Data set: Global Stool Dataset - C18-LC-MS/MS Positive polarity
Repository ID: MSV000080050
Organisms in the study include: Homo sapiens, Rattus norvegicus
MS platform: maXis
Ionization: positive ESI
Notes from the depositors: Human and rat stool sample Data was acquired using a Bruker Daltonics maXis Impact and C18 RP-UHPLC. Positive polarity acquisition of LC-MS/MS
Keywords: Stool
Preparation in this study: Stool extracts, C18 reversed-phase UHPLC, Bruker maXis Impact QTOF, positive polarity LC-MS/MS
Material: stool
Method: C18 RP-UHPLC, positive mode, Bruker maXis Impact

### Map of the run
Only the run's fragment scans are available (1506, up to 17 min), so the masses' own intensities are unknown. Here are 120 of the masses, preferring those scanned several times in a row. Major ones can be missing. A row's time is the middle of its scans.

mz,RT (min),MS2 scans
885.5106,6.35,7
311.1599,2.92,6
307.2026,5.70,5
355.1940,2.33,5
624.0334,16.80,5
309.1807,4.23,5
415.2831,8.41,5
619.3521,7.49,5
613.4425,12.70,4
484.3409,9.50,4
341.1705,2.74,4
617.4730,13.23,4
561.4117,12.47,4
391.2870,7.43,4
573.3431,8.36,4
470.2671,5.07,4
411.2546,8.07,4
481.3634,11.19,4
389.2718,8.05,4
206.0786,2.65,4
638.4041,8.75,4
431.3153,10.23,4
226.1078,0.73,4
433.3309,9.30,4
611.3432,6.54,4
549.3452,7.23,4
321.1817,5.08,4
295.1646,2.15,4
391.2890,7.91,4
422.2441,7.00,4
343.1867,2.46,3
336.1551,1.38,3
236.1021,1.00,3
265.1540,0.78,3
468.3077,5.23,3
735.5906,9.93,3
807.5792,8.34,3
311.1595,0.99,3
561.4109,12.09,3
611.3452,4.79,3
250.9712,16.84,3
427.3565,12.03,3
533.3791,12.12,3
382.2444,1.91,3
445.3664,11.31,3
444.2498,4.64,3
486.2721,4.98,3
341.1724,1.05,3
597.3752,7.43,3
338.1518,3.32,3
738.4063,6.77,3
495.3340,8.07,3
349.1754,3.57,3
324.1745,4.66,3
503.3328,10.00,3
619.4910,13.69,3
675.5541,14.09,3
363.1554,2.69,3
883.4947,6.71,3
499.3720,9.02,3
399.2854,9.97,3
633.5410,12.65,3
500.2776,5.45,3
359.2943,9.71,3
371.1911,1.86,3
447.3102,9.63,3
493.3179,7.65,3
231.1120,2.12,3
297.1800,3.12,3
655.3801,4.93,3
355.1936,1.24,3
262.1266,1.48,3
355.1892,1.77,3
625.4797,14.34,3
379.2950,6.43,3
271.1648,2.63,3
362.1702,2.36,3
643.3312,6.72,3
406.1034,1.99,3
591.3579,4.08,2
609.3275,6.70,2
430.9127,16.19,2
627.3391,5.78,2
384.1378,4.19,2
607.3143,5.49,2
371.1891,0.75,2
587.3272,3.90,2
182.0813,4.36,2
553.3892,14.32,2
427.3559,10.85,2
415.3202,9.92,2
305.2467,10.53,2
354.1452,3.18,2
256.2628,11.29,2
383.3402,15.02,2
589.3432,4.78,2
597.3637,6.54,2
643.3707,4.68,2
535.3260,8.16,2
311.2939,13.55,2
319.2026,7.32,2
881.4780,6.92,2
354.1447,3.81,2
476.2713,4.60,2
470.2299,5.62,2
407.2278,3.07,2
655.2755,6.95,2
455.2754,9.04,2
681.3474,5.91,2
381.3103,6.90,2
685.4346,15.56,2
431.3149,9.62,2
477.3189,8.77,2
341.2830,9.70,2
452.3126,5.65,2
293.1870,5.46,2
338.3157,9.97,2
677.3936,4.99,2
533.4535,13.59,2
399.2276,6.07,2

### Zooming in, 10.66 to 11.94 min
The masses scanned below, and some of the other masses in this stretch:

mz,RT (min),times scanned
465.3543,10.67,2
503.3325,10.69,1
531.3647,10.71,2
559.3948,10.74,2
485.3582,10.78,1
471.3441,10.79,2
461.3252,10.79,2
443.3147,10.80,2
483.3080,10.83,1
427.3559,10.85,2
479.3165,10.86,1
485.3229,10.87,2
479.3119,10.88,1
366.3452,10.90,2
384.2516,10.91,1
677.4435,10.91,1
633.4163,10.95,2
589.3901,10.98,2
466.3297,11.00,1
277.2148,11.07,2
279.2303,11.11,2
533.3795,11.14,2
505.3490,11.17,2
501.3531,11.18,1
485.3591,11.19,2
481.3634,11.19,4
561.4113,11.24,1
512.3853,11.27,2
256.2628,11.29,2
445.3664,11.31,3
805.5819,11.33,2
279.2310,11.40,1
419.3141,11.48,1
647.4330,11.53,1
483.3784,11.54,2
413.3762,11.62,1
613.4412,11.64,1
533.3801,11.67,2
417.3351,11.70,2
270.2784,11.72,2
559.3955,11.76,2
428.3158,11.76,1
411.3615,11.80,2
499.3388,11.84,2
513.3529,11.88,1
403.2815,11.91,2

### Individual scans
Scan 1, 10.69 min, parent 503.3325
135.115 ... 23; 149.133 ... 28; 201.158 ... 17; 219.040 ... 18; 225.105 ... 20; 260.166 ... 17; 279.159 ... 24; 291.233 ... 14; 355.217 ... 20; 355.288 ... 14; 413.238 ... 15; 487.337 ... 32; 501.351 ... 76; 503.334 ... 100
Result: By mass alone: 149.133 C11H17+.

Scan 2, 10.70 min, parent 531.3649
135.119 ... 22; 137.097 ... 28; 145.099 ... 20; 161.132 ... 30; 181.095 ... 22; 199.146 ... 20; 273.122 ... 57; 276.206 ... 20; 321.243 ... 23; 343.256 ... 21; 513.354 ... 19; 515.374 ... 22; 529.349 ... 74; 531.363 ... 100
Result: Tentative composition C30H52NaO6+.

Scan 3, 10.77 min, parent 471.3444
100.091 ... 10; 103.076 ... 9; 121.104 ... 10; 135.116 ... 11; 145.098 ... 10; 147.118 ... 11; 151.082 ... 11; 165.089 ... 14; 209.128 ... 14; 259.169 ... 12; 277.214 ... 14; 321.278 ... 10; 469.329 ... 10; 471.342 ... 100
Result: Tentative composition C30H47O4+. A better scan would help confirm this.

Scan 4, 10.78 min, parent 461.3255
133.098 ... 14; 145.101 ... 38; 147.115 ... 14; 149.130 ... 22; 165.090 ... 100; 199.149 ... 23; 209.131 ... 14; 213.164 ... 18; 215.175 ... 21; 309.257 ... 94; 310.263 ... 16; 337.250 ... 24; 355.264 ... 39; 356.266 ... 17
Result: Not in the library, but it fragments like 12-Ketolithocholic acid (CC(CCC(=O)O)C1CCC2C3CCC4CC(O)CCC4(C)C3CC(=O)C12C) offset by +70.0419 = +C4H6O. So [M+H]+ of C28H44O5. The formula is firmer than the structure.
Peak formulas, by exact mass: 145.101 C11H13+ | 147.115 C11H15+ | 199.149 C15H19+ | 209.131 C16H17+ | 213.164 C16H21+ | 309.257 C23H33+ | 355.264 C24H35O2+

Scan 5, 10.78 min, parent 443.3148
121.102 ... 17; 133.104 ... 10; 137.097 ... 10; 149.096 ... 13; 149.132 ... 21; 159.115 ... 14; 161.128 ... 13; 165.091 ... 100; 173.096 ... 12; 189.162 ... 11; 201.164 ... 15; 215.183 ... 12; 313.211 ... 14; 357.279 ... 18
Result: Ion formula C28H43O4+; adduct and structure open. This ion alone may not settle the call. Estimated probability 0.96.
Peak formulas, by exact mass: 121.102 C9H13+ | 149.096 C10H13O+ | 149.132 C11H17+ | 165.091 C10H13O2+ | 173.096 C12H13O+ | 189.162 C14H21+ | 201.164 C15H21+ | 357.279 C24H37O2+

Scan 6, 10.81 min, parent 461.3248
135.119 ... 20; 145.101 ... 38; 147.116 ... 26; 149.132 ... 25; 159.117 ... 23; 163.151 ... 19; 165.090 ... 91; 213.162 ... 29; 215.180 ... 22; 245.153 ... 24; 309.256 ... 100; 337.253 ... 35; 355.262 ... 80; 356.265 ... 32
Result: C28H45O5+; most likely C28H44O5 as [M+H]+. No structure assigned. Estimated probability 0.80.
Structure candidates, most likely first: CC(CCC(=O)OCCOCCO)C1CCC2C3CCC4CC(O)CCC4(C)C3CC(=O)C12C as [M+H-H2O]+ (in silico) 12% | CCOC(=O)C1CCC2(C)C(CCC3C2CC(=O)C2(C)C(C(C)CCC(=O)OC)CCC32)C1 as [M+H]+ 10% | CC(CCC(=O)OCC=CCO)C1CCC2C3CCC4CC(O)CCC4(C)C3CC(=O)C12C as [M+H]+ 9% | CCOC(=O)CCC(C)C1CCC2C3CCC4CC(OC(C)=O)CCC4(C)C3CC(=O)C12C as [M+H]+ 3% | something else 66%
Peak formulas, by exact mass: 145.101 C11H13+ | 147.116 C11H15+ | 149.132 C11H17+ | 159.117 C12H15+ | 165.090 C10H13O2+ | 213.162 C16H21+ | 215.180 C16H23+ | 245.153 C16H21O2+ | 309.256 C23H33+ | 355.262 C24H35O2+

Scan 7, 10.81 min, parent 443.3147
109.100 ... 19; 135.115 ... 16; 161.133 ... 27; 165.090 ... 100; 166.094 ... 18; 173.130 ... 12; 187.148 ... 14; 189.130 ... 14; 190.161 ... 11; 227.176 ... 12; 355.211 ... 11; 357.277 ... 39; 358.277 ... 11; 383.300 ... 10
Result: Tentative composition C28H43O4+. Estimated probability 0.66.
Peak formulas, by exact mass: 109.100 C8H13+ | 135.115 C10H15+ | 161.133 C12H17+ | 165.090 C10H13O2+ | 187.148 C14H19+ | 357.277 C24H37O2+

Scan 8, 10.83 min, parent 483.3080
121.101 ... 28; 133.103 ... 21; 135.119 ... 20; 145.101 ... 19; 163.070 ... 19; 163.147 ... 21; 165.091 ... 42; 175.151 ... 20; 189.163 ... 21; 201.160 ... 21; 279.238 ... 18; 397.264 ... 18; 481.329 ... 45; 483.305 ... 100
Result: Appears at about the same time as scan 4, and the two masses fit one molecule, C28H44O5, as [M+H]+ there and [M+Na]+ here. That would make the ion C28H44NaO5+.

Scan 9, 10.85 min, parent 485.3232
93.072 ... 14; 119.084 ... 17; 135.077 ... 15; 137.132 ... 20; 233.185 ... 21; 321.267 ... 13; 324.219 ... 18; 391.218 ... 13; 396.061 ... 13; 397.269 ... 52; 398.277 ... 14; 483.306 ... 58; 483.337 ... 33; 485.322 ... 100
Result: Tentative composition C28H46NaO5+. This ion alone may not settle the call.

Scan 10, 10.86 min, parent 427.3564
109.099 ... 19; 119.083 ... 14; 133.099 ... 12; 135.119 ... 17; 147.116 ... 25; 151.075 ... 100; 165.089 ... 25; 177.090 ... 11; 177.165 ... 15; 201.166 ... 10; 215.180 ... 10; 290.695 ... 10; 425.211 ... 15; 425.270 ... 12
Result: Tentative composition C29H47O2+. Estimated probability 0.80.
Structure candidates for C29H46O2 [M+H]+, most likely first: Cholesta-3,5-dien-3-ol acetate, CC(=O)OC1=CC2=CCC3C(CCC4(C)C(C(C)CCCC(C)C)CCC34)C2(C)CC1 6% | CC(=O)OC1=CC2CCC3C(CCC4(C)C(C(C)CCCC(C)C)CCC34)C2(C)C=C1 4% | something else 90%
Peak formulas, by exact mass: 147.116 C11H15+ | 151.075 C9H11O2+ | 165.089 C10H13O2+ | 177.090 C11H13O2+ | 177.165 C13H21+ | 215.180 C16H23+

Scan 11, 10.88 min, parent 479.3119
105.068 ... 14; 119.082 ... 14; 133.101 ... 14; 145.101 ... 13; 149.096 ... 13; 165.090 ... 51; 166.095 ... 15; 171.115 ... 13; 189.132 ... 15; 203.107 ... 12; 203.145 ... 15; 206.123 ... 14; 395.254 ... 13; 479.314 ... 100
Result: By mass alone: 133.101 C10H13+.

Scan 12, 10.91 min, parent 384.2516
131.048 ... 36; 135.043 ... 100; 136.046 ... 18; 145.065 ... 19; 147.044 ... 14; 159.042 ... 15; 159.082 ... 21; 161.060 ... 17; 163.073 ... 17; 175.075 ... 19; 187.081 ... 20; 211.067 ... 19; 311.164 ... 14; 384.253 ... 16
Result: Ion formula C24H34NO3+; adduct and structure open. Estimated probability 0.93.
Peak formulas, by exact mass: 131.048 C9H7O+ | 135.043 C8H7O2+ | 145.065 C10H9O+ | 147.044 C9H7O2+ | 161.060 C10H9O2+ | 175.075 C11H11O2+ | 311.164 C20H23O3+ | 384.253 C24H34NO3+ (precursor)

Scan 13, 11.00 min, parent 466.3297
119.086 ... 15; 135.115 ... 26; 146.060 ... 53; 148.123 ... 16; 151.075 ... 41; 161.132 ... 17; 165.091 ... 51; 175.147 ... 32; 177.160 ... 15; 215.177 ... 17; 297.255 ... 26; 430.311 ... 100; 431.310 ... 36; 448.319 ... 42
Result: Precursor loses H2O to 448.319, 2 H2O to 430.311. By mass alone: 119.086 C9H11+.

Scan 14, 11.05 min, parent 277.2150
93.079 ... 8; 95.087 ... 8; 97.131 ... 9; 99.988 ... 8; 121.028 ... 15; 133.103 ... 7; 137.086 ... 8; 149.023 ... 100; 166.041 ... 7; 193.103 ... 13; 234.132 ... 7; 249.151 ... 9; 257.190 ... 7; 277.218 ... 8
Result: Tentative composition C18H29O2+. A better scan would help confirm this. Much of the strong signal is not assigned to this ion.

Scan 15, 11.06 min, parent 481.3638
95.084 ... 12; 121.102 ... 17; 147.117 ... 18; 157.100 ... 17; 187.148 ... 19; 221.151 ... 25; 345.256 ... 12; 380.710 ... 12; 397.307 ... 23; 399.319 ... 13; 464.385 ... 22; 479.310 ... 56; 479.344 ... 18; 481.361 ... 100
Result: By mass alone: 147.117 C11H15+, 121.102 C9H13+.

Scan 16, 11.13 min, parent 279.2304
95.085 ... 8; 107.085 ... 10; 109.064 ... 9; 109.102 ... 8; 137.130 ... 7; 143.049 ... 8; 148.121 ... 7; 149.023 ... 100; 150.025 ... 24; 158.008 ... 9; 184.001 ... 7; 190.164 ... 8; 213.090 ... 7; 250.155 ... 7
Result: Ion formula C18H31O2+; adduct and structure open. A better scan would help confirm this. Much of the strong signal is not assigned to this ion.

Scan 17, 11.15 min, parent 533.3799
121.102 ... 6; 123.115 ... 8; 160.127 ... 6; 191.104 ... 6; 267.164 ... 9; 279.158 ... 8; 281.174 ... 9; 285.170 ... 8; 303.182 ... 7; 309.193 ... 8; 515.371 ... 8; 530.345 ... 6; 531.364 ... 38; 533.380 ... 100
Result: Precursor loses H2O to 515.371. By mass alone: 121.102 C9H13+.

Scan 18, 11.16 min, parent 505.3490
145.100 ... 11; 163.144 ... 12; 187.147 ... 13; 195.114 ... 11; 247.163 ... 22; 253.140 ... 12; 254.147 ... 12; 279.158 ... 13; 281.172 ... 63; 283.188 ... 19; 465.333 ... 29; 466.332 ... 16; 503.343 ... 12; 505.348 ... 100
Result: Ranked ion formulas (unconfirmed): C25H49N2O8+ 0.11.

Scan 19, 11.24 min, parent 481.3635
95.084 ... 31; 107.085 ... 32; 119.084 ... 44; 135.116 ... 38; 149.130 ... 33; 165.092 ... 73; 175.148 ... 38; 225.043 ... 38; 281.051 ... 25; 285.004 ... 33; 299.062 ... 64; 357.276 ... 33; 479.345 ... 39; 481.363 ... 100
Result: No confident match or formula.

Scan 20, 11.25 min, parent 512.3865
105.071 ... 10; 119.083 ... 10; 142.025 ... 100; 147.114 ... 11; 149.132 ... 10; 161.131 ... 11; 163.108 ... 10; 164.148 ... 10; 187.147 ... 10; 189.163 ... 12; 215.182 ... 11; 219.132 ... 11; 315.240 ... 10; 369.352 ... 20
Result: Ion formula C29H55NO4P+; adduct and structure open. A better scan would help confirm this. Estimated probability 0.93.
Peak formulas, by exact mass: 105.071 C8H9+ | 149.132 C11H17+ | 161.131 C12H17+ | 187.147 C14H19+ | 189.163 C14H21+ | 369.352 C27H45+

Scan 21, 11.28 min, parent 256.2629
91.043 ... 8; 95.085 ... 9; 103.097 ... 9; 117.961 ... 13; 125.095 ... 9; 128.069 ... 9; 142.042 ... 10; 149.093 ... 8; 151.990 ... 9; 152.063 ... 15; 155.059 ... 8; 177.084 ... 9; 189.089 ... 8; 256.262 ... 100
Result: Tentative composition C16H34NO+. A better scan would help confirm this.

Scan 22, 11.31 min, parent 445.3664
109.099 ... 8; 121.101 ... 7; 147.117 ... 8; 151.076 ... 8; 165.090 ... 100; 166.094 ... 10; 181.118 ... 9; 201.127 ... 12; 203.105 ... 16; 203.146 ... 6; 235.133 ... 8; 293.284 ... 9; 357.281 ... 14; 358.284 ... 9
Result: Tentative composition C29H49O3+. Estimated probability 0.80.
Peak formulas, by exact mass: 121.101 C9H13+ | 147.117 C11H15+ | 151.076 C9H11O2+ | 165.090 C10H13O2+ | 201.127 C14H17O+ | 203.105 C13H15O2+ | 235.133 C14H19O3+ | 293.284 C20H37O+ | 357.281 C24H37O2+

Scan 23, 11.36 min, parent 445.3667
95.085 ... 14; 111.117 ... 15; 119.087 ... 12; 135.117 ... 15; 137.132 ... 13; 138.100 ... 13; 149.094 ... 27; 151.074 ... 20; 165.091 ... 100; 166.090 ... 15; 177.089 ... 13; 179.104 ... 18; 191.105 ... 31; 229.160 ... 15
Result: Tentative composition C29H49O3+. Estimated probability 0.83.
Peak formulas, by exact mass: 95.085 C7H11+ | 111.117 C8H15+ | 135.117 C10H15+ | 137.132 C10H17+ | 151.074 C9H11O2+ | 165.091 C10H13O2+ | 177.089 C11H13O2+ | 191.105 C12H15O2+ | 229.160 C16H21O+

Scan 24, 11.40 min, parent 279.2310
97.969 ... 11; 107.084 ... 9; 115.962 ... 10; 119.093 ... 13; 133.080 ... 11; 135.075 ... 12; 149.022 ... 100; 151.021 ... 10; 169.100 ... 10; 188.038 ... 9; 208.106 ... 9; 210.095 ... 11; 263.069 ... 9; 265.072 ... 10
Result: Tentative composition C18H31O2+. A better scan would help confirm this. Much of the strong signal is not assigned to this ion.

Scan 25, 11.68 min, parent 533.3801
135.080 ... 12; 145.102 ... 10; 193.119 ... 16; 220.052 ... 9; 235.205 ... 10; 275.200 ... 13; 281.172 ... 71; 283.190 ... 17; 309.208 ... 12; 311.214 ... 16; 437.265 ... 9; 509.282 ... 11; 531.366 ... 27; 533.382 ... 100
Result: By mass alone: 145.102 C11H13+.

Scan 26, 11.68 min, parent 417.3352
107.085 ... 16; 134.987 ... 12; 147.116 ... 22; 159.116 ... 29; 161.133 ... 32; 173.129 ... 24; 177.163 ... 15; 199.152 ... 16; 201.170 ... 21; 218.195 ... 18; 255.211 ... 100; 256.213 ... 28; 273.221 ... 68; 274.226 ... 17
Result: Ion formula C27H45O3+; adduct and structure open. Estimated probability 0.99.
Structure candidates for C27H44O3 [M+H]+, most likely first: Tigogenin, CC1CCC2(OC1)OC1CC3C4CCC5CC(O)CCC5(C)C4CCC3(C)C1C2C 26% | CC1=C(CCC(C)CO)OC2CC3C4CCC5CC(O)CCC5(C)C4CCC3(C)C12 5% | CC1CCC2(OC1)OC1CC3C4CCC5CCCCC5(C)C4CC(O)C3(C)C1C2C 4% | something else 65%
Peak formulas, by exact mass: 107.085 C8H11+ | 147.116 C11H15+ | 159.116 C12H15+ | 161.133 C12H17+ | 177.163 C13H21+ | 255.211 C19H27+ | 273.221 C19H29O+

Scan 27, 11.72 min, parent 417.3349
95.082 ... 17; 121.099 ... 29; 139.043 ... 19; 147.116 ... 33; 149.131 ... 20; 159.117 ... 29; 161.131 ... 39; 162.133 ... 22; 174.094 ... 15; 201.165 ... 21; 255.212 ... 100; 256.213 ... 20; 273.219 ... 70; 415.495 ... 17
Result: Ion formula C27H45O3+; adduct and structure open. Much of the strong signal is not assigned to this ion.

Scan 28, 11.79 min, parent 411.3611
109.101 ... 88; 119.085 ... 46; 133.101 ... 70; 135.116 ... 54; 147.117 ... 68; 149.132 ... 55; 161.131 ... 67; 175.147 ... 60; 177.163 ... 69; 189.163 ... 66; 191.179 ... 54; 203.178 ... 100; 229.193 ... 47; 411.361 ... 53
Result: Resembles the [M+H-2H2O]+ spectrum of 5beta-Cholestane-3alpha,7alpha,26-triol (CC(CO)CCCC(C)C1CCC2C3C(O)CC4CC(O)CCC4(C)C3CCC12C, m/z 385.3465); the precursor differs by +C2H2. Ion formula C29H47O+. Likely change: C2H2 more (two carbons and a double bond). The scaffold is a hypothesis.
Peak formulas, by exact mass: 109.101 C8H13+ | 119.085 C9H11+ | 133.101 C10H13+ | 135.116 C10H15+ | 147.117 C11H15+ | 149.132 C11H17+ | 161.131 C12H17+ | 175.147 C13H19+ | 177.163 C13H21+ | 189.163 C14H21+ | 203.178 C15H23+ | 229.193 C17H25+ | 411.361 C29H47O+ (precursor)

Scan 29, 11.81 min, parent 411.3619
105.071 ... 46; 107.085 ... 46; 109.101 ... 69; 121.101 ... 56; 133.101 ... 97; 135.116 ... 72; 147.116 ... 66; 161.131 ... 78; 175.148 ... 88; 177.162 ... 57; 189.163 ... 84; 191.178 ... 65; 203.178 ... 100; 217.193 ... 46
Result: Ion formula C29H47O+; adduct and structure open. Estimated probability 1.00.
Peak formulas, by exact mass: 105.071 C8H9+ | 107.085 C8H11+ | 109.101 C8H13+ | 121.101 C9H13+ | 133.101 C10H13+ | 135.116 C10H15+ | 147.116 C11H15+ | 161.131 C12H17+ | 175.148 C13H19+ | 177.162 C13H21+ | 189.163 C14H21+ | 191.178 C14H23+ | 203.178 C15H23+ | 217.193 C16H25+

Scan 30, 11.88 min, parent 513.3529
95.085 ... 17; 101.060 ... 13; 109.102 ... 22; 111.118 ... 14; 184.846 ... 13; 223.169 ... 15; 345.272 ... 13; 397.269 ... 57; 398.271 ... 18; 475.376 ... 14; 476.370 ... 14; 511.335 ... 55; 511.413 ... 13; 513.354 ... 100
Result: By mass alone: 111.118 C8H15+, 109.102 C8H13+. Ranked ion formulas (unconfirmed): C27H49N2O7+ 0.17.

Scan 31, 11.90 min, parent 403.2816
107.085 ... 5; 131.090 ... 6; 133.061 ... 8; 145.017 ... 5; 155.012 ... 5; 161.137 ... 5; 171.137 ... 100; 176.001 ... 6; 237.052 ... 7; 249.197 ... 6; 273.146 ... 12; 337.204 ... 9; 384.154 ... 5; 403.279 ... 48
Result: Tentative composition C25H39O4+. A better scan would help confirm this. Estimated probability 0.75.
Peak formulas, by exact mass: 107.085 C8H11+ | 171.137 C10H19O2+ | 273.146 C17H21O3+

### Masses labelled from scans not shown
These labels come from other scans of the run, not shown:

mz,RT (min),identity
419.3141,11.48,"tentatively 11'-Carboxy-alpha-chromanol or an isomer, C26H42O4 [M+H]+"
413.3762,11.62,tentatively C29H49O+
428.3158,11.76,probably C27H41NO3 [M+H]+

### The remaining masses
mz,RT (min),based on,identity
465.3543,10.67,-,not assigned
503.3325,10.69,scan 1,not assigned
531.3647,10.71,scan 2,tentatively C30H52NaO6+
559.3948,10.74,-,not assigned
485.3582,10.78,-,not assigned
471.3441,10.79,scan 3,tentatively C30H47O4+
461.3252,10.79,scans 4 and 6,probably C28H44O5 [M+H]+
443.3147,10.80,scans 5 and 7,probably C28H43O4+
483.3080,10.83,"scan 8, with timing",probably [M+Na]+ of the molecule that gives 461.3252 (C28H44O5)
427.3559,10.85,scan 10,tentatively C29H47O2+
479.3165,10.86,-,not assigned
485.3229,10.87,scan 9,tentatively C28H46NaO5+
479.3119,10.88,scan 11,not assigned
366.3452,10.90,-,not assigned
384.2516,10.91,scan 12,C24H34NO3+
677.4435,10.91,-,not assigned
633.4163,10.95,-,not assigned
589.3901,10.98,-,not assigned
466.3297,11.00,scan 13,not assigned
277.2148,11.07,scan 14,tentatively C18H29O2+ (the spectrum may be mixed)
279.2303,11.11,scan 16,probably C18H31O2+ (the spectrum may be mixed)
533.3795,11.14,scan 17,not assigned
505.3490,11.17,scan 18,not assigned
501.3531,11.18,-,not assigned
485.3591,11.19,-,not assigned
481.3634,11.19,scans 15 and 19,not assigned
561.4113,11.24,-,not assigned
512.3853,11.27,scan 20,probably C29H55NO4P+
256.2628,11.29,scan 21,tentatively C16H34NO+
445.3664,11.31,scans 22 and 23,tentatively C29H49O3+
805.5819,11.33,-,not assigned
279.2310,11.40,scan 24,tentatively C18H31O2+ (the spectrum may be mixed)
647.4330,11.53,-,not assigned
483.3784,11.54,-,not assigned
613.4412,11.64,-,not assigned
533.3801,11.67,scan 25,not assigned
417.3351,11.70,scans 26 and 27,C27H45O3+
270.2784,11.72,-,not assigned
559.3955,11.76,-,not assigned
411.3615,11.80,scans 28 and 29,C29H47O+
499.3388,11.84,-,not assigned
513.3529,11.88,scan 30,not assigned
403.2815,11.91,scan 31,tentatively C25H39O4+

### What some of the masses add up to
- At 10.79 min, 2 masses probably come from one molecule, C28H44O5: 461.3252 [M+H]+ and 483.3080 [M+Na]+.